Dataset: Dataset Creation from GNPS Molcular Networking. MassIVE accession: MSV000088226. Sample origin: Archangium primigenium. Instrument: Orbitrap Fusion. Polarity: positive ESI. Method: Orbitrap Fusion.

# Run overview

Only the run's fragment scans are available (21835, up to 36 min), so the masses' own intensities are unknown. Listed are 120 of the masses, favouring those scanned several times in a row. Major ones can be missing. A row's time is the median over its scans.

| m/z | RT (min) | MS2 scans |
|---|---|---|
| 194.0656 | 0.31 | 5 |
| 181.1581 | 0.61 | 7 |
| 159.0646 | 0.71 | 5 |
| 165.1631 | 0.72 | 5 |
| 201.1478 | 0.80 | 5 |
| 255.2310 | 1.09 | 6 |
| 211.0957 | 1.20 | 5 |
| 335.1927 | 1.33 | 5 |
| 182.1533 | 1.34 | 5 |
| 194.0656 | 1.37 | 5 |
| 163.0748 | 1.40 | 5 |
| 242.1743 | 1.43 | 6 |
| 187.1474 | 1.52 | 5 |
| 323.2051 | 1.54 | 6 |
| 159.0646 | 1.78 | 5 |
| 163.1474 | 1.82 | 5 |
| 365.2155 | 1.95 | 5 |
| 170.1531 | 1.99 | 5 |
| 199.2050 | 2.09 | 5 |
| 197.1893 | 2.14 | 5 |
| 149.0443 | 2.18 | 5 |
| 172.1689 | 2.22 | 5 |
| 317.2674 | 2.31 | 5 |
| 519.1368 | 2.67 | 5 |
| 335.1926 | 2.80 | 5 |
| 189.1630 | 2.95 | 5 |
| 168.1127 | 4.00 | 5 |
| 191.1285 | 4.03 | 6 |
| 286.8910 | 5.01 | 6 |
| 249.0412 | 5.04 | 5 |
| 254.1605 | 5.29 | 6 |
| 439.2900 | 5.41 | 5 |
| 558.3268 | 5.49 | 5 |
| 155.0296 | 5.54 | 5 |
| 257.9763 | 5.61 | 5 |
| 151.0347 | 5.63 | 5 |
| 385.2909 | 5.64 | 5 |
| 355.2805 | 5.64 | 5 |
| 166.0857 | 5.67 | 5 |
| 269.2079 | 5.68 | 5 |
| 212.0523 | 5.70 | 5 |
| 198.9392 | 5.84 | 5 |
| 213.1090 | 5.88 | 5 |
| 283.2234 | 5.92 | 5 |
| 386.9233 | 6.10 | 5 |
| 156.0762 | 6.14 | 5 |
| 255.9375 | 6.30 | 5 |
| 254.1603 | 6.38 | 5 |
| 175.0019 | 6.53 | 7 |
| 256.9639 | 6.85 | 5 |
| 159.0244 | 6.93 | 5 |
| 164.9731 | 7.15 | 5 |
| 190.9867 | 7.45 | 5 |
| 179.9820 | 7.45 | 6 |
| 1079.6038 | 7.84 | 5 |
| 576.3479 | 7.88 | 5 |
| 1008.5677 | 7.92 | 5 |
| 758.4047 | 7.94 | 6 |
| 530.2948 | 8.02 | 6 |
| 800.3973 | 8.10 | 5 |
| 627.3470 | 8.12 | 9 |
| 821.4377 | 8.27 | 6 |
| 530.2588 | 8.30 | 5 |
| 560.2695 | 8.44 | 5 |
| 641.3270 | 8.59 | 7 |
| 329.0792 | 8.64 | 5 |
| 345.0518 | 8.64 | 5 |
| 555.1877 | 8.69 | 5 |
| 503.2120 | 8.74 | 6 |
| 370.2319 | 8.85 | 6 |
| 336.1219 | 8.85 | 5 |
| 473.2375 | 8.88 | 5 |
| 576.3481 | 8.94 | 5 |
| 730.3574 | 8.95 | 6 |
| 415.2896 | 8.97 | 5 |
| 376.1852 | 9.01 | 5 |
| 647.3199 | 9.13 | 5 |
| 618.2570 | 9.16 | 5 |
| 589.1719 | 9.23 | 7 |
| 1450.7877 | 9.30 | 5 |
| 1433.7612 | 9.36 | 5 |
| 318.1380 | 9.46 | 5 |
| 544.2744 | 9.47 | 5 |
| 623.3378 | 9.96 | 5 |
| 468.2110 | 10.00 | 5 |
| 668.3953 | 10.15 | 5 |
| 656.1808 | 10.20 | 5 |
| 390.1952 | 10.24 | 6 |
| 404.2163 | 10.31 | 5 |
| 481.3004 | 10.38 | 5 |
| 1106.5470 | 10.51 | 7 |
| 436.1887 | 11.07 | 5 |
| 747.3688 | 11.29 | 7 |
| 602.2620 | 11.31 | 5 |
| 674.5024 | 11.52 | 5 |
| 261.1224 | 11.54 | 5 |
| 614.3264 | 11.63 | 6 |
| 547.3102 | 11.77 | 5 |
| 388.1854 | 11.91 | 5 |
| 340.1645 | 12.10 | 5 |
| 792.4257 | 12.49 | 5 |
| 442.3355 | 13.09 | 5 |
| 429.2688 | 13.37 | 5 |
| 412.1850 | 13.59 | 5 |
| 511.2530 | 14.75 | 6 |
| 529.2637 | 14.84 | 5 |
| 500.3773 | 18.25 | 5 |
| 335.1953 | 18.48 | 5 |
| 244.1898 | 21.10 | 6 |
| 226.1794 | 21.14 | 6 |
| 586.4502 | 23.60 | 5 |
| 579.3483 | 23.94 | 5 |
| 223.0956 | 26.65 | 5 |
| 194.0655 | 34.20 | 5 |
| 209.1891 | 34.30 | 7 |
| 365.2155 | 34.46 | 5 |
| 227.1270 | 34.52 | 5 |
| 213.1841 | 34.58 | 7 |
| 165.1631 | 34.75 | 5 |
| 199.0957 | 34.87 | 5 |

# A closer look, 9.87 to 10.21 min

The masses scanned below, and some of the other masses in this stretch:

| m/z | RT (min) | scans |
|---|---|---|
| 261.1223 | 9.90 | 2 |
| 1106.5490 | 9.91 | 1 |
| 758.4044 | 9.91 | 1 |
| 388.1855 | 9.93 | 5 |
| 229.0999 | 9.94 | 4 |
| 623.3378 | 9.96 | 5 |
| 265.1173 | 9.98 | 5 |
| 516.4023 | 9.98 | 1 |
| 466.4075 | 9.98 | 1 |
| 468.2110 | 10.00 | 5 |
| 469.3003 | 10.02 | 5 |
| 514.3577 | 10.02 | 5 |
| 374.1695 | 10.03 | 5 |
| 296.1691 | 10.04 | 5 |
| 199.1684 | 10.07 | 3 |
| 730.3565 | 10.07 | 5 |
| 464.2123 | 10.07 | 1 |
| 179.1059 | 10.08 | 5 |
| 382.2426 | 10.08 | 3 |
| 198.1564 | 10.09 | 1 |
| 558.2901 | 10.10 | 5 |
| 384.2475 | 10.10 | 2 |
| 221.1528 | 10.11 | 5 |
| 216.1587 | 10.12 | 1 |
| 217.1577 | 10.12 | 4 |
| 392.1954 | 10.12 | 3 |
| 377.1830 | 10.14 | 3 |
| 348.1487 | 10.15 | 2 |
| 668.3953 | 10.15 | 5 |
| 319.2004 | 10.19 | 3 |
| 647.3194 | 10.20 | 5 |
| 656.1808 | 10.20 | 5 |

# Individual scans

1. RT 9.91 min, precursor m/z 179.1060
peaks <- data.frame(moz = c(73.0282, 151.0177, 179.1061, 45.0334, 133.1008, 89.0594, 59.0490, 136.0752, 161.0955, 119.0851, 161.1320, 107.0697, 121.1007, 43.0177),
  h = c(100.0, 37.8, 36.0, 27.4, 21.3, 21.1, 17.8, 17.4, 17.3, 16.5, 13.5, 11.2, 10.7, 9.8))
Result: C11H15O2+; most likely C11H14O2 as [M+H]+. No structure assigned. Confidence 0.95.

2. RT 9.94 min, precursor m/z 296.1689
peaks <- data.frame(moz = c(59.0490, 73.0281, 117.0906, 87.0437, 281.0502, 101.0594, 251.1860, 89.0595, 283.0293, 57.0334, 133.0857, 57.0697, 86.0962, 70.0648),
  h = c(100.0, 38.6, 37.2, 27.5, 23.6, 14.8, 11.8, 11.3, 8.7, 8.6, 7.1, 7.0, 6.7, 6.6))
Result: C12H26NO7+; most likely C12H22O7 as [M+NH4]+. No structure assigned. Confidence 0.93.

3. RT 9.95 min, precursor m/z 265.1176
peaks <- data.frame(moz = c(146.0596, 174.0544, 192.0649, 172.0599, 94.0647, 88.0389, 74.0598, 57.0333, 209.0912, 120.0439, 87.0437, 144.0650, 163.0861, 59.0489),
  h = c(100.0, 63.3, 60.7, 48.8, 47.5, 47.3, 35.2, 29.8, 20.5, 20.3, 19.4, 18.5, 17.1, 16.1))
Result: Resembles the [M+H]+ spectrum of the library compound (CC(=O)NC(CC(=O)c1ccccc1N)C(=O)O, m/z 251.1026); the precursor differs by +CH2. Ion C13H17N2O4+, neutral C13H16N2O4. Reads as one more CH2 (methylated form or homolog). Treat the relationship as a lead only.

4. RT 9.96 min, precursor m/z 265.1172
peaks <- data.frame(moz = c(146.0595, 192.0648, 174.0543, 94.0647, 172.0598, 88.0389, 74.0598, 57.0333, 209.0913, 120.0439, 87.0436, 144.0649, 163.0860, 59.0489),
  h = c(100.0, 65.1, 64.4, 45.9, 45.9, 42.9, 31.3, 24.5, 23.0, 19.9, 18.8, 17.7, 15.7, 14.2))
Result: Level 3: related to the [M+H]+ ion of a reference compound, CC(=O)NC(CC(=O)c1ccccc1N)C(=O)O, with +CH2 (+14.0157 Da). Likely C13H16N2O4, observed as [M+H]+. Most simply one more CH2 (methylated form or homolog), position undetermined. The link is tentative.

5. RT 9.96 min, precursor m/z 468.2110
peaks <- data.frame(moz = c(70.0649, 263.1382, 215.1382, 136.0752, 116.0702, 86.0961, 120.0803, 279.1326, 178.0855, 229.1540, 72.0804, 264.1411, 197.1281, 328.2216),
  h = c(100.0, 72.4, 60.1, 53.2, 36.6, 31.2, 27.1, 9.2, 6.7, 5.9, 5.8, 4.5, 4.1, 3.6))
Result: C25H30N3O6+; most likely C25H29N3O6 as [M+H]+. No structure assigned. Confidence 1.00. Class: Carboxylic acids and derivatives.
Structure candidates for C25H29N3O6 [M+H]+, most likely first: 0.16 CC(=O)NC(Cc1ccc(O)cc1)C(=O)N1CCCC1C(=O)NC(Cc1ccccc1)C(=O)O (in silico); 0.84 none of these

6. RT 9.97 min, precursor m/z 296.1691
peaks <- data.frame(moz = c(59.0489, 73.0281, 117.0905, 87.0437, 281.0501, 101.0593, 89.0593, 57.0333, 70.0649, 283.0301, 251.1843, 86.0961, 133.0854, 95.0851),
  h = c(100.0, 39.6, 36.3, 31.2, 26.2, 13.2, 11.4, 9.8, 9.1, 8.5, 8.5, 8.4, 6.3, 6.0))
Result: C12H26NO7+; most likely C12H22O7 as [M+NH4]+. No structure assigned. Confidence 0.93.

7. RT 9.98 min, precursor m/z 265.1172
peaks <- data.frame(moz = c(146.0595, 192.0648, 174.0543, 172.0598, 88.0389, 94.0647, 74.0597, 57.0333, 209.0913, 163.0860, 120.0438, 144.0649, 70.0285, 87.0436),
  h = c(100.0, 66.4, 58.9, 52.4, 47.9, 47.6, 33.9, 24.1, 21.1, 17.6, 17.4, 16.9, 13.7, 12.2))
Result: Level 3: related to the [M+H]+ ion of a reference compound, CC(=O)NC(CC(=O)c1ccccc1N)C(=O)O, with +CH2 (+14.0157 Da). So [M+H]+ of C13H16N2O4. Probably one more CH2 (methylated form or homolog); the site is not known. The scaffold is a hypothesis.

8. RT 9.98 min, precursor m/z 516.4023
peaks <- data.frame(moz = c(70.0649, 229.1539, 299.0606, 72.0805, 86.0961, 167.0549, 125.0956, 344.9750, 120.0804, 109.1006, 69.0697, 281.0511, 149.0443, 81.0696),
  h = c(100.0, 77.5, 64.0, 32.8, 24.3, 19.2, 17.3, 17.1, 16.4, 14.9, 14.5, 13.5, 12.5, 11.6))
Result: Small ions: 125.0956 C8H13O+, 120.0804 C8H10N+, 86.0961 C5H12N+, 72.0805 C4H10N+, 70.0649 C4H8N+. Possible markers: 120.0804 (phenylalanine immonium), 86.0961 (leucine or isoleucine immonium), 70.0649 (proline immonium). Formula: undetermined. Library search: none.

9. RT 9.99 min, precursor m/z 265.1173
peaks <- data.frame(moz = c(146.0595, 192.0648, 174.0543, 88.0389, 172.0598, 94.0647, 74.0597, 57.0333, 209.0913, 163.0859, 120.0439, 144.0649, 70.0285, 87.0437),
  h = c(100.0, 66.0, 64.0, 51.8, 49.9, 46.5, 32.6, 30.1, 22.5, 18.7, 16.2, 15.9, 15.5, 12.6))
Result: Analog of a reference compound (CC(=O)NC(CC(=O)c1ccccc1N)C(=O)O); mass difference +14.0157, +CH2. So [M+H]+ of C13H16N2O4. Likely change: one more CH2 (methylated form or homolog). Treat the relationship as a lead only.

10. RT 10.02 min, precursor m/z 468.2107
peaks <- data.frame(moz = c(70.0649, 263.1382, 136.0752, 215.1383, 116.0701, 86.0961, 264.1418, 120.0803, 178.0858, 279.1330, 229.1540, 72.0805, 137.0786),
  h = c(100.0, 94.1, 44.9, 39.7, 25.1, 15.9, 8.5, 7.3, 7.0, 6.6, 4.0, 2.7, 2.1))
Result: C25H30N3O6+; most likely C25H29N3O6 as [M+H]+. No structure assigned. Confidence 1.00. Class: Carboxylic acids and derivatives.
Structure candidates for C25H29N3O6 [M+H]+, most likely first: 0.16 CC(=O)NC(Cc1ccc(O)cc1)C(=O)N1CCCC1C(=O)NC(Cc1ccccc1)C(=O)O (in silico); 0.84 none of these

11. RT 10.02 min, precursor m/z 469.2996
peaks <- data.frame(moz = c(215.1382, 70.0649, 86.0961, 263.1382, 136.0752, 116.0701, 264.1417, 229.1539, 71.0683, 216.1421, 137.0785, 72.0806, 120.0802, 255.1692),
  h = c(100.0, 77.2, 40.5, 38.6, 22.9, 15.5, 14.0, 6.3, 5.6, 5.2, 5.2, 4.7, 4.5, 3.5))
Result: Small ions: 136.0752 C8H10NO+, 116.0701 C5H10NO2+, 86.0961 C5H12N+, 70.0649 C4H8N+. Possible markers: 136.0752 (tyrosine immonium), 86.0961 (leucine or isoleucine immonium), 70.0649 (proline immonium). Formula: undetermined. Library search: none.

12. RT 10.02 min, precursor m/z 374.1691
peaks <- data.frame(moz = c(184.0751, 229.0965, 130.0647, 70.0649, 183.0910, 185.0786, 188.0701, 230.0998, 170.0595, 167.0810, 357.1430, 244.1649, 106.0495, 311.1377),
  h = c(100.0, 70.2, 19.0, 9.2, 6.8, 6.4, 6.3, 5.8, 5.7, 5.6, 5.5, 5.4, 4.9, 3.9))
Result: Ion C19H24N3O5+; neutral C19H23N3O5, RDBE 10; structure open.

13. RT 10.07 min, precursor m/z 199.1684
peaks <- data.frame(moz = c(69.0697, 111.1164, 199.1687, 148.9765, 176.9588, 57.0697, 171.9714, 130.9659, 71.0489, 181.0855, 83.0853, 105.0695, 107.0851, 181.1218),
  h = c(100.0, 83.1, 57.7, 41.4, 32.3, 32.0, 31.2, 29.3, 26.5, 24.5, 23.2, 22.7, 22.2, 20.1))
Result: Ion formula C12H23O2+; adduct and structure open. Confidence 0.99.

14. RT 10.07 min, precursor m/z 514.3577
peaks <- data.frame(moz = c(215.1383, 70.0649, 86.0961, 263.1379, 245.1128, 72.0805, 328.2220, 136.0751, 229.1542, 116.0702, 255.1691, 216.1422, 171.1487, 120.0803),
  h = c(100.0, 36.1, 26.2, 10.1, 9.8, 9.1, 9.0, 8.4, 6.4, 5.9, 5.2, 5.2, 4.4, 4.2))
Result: C25H48N5O6+; most likely C25H44N4O6 as [M+NH4]+. No structure assigned. Confidence 0.80.

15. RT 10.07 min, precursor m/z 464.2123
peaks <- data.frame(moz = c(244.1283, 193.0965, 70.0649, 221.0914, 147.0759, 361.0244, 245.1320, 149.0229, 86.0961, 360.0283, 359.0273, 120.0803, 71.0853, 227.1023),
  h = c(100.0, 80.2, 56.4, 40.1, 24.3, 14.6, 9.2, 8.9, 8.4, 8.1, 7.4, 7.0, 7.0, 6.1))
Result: C21H30N5O7+; most likely C21H29N5O7 as [M+H]+. No structure assigned. Confidence 0.98.
Structure candidates for C21H29N5O7 [M+H]+, most likely first: 0.16 NCC(=O)NC(Cc1ccc(O)cc1)C(=O)N1CCCC1C(=O)NC(CCC(N)=O)C(=O)O (in silico); 0.84 none of these

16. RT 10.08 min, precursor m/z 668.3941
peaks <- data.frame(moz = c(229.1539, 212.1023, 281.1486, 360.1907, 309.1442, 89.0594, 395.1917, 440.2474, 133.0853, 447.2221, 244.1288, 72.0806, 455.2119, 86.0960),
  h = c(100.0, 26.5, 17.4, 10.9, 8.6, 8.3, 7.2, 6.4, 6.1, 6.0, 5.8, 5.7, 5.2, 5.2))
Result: Tentative composition C31H54N7O9+. Confidence 0.77.

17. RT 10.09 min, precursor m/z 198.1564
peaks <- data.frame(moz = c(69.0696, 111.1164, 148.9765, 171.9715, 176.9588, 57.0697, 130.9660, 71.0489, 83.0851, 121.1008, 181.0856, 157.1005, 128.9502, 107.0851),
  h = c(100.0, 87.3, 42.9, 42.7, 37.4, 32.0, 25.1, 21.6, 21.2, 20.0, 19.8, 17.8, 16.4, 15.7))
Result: Small ions: 57.0697 C4H9+. Formula: undetermined. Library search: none.

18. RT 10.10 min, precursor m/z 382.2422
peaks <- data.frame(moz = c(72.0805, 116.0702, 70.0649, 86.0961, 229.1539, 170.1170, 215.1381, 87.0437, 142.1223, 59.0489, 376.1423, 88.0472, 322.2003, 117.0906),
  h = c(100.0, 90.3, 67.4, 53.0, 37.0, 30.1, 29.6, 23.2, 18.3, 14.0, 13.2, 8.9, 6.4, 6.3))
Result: Small ions: 170.1170 C9H16NO2+, 116.0702 C5H10NO2+, 86.0961 C5H12N+, 72.0805 C4H10N+, 70.0649 C4H8N+. Possible markers: 86.0961 (leucine or isoleucine immonium), 70.0649 (proline immonium). Candidate ion formulas, none certain: C17H36NO8+ 0.46. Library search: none.

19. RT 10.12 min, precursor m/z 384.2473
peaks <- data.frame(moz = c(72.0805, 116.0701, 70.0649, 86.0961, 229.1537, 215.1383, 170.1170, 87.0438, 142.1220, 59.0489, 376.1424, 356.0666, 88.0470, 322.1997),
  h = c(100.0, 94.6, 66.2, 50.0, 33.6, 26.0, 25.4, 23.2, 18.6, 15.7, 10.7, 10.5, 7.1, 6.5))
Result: C19H34N3O5+; most likely C19H33N3O5 as [M+H]+. No structure assigned. Confidence 0.99.

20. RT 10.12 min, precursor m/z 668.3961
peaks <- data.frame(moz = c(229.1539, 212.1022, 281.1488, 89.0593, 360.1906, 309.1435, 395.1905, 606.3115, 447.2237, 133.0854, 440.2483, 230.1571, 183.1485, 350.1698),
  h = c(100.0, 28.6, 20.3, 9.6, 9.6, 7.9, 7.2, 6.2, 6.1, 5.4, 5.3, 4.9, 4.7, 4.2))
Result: Tentative composition C31H54N7O9+. Confidence 0.77.

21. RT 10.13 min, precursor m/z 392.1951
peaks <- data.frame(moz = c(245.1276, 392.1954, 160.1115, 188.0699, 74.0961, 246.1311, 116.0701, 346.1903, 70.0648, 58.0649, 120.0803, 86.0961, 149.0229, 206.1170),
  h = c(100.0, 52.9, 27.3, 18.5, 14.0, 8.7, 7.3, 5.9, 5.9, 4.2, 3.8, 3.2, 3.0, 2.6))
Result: C23H26N3O3+; most likely C23H25N3O3 as [M+H]+. No structure assigned. Confidence 0.86.

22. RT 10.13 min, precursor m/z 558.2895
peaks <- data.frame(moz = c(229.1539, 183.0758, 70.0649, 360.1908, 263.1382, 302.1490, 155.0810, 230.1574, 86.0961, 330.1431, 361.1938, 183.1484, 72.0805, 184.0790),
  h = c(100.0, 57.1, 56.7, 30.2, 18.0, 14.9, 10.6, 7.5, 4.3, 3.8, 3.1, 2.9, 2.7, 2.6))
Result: C28H40N5O7+; most likely C28H39N5O7 as [M+H]+. No structure assigned. Confidence 0.91.

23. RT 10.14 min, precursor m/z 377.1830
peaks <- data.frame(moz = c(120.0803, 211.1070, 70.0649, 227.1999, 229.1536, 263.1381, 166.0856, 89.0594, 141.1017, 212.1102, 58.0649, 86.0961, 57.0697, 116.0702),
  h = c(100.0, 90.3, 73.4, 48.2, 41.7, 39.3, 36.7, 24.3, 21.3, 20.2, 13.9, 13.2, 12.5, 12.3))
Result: Small ions: 166.0856 C9H12NO2+, 141.1017 C7H13N2O+, 120.0803 C8H10N+, 89.0594 C4H9O2+, 70.0649 C4H8N+. Possible markers: 120.0803 (phenylalanine immonium), 89.0594 (polyethylene glycol unit), 70.0649 (proline immonium). Formula: undetermined. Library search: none.

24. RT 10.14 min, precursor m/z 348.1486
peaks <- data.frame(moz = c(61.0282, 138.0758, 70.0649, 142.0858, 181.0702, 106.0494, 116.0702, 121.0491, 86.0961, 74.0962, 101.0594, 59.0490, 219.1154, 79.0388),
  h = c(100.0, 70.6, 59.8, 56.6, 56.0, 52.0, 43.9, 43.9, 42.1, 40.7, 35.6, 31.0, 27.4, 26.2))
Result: Small ions: 142.0858 C7H12NO2+, 116.0702 C5H10NO2+, 106.0494 C3H8NO3+, 70.0649 C4H8N+, 61.0282 C2H5O2+. Possible markers: 70.0649 (proline immonium). Candidate ion formulas, none certain: C11H26NO11+ 0.55. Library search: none.

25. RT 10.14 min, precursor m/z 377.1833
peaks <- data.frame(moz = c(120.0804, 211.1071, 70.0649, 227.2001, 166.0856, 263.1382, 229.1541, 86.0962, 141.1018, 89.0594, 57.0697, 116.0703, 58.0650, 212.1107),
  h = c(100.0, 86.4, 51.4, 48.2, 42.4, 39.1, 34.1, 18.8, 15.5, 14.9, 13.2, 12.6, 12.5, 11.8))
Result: Small ions: 166.0856 C9H12NO2+, 141.1018 C7H13N2O+, 120.0804 C8H10N+, 86.0962 C5H12N+, 70.0649 C4H8N+. Possible markers: 120.0804 (phenylalanine immonium), 70.0649 (proline immonium). Formula: undetermined. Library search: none.

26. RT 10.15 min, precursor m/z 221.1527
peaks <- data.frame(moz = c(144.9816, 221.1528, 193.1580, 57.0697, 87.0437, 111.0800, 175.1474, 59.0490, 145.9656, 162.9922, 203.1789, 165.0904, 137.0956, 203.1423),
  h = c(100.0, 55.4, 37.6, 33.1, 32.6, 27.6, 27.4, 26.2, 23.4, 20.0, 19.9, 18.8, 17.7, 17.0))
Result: Losses from the precursor: H2O to 203.1423, CO to 193.1580, CH2O2 to 175.1474, C4H8 to 165.0904. C14H21O2+; most likely C14H20O2 as [M+H]+. No structure assigned. Confidence 0.90.

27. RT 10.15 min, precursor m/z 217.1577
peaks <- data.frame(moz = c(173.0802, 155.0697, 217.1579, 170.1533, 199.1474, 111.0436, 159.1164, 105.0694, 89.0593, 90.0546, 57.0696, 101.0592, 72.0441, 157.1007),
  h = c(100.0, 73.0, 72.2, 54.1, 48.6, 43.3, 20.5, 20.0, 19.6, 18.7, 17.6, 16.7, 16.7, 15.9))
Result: Losses from the precursor: H2O to 199.1474. Small ions: 159.1164 C12H15+, 157.1007 C12H13+, 105.0694 C8H9+, 57.0696 C4H9+. Formula: undetermined. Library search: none.

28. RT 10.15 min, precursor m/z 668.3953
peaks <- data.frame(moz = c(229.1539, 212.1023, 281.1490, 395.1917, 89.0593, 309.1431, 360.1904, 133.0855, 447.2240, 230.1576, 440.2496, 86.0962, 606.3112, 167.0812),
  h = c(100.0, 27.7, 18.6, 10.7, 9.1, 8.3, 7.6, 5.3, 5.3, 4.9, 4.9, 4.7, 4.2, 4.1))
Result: Tentative composition C31H54N7O9+. Confidence 0.77.

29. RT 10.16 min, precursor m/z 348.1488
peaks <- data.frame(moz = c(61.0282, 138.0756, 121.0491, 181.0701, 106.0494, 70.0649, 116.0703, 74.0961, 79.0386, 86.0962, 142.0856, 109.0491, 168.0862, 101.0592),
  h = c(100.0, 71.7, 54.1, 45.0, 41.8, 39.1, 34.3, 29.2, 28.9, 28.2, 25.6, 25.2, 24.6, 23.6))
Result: Losses from the precursor: C6H12O6 to 168.0862. Small ions: 121.0491 C4H9O4+, 116.0703 C5H10NO2+, 106.0494 C3H8NO3+, 70.0649 C4H8N+, 61.0282 C2H5O2+. Possible markers: 70.0649 (proline immonium). Candidate ion formulas, none certain: C11H26NO11+ 0.56. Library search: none.

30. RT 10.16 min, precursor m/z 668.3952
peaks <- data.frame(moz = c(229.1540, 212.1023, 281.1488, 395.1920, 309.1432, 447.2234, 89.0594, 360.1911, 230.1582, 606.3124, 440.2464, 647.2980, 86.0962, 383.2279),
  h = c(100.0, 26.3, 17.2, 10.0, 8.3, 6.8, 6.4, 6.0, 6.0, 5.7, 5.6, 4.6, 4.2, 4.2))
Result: Tentative composition C31H54N7O9+. Confidence 0.77.

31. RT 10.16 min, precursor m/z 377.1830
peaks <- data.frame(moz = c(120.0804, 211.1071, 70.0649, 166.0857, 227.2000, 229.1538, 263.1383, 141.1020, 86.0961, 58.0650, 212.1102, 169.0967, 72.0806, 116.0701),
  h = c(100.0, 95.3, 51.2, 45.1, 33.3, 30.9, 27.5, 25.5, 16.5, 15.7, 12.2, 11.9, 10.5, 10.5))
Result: Small ions: 166.0857 C9H12NO2+, 141.1020 C7H13N2O+, 120.0804 C8H10N+, 86.0961 C5H12N+, 70.0649 C4H8N+. Possible markers: 120.0804 (phenylalanine immonium), 70.0649 (proline immonium). Formula: undetermined. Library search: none.

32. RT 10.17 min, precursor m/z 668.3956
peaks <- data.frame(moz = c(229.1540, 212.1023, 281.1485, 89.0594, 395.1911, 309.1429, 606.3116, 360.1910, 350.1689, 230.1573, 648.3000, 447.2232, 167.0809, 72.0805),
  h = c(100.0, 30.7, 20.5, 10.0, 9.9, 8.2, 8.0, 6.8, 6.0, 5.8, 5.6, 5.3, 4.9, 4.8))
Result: Tentative composition C31H54N7O9+. Confidence 0.77.

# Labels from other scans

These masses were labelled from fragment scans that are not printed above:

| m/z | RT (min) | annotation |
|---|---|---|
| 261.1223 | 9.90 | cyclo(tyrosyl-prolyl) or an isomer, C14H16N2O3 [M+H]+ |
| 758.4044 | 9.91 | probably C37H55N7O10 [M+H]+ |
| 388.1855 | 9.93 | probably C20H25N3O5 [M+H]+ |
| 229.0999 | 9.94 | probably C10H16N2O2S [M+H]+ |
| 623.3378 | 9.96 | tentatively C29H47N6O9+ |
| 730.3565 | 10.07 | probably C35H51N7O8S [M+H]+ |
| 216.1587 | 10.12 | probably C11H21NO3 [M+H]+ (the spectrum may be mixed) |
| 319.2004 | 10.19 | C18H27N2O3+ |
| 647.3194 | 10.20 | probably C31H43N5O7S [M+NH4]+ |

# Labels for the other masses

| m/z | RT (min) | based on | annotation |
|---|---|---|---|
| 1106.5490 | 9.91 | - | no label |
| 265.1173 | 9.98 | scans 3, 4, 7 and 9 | probably C13H16N2O4 [M+H]+ |
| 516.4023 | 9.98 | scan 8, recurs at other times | no label (perhaps background, or a peak's tail) |
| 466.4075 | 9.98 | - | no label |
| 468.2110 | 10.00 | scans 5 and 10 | probably C25H29N3O6 [M+H]+ |
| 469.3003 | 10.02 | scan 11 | no label |
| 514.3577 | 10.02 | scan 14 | probably C25H44N4O6 [M+NH4]+ |
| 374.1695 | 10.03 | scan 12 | C19H24N3O5+ |
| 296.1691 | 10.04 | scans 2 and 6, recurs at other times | probably C12H22O7 [M+NH4]+ (perhaps background, or a peak's tail) |
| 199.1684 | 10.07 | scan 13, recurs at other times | C12H23O2+ (perhaps background, or a peak's tail) |
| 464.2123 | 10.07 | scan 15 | probably C21H29N5O7 [M+H]+ |
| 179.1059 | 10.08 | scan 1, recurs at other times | probably C11H14O2 [M+H]+ (perhaps background, or a peak's tail) |
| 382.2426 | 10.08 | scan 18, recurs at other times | no label (perhaps background, or a peak's tail) |
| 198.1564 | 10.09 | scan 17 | no label |
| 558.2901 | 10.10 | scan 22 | probably C28H39N5O7 [M+H]+ |
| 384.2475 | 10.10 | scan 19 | probably C19H33N3O5 [M+H]+ |
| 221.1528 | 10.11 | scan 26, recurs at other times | probably C14H20O2 [M+H]+ (perhaps background, or a peak's tail) |
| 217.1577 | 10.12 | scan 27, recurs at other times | no label (perhaps background, or a peak's tail) |
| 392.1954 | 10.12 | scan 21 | probably C23H25N3O3 [M+H]+ |
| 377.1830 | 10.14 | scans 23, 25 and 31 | no label |
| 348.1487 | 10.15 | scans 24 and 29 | no label |
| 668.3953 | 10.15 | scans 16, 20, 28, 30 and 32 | tentatively C31H54N7O9+ |
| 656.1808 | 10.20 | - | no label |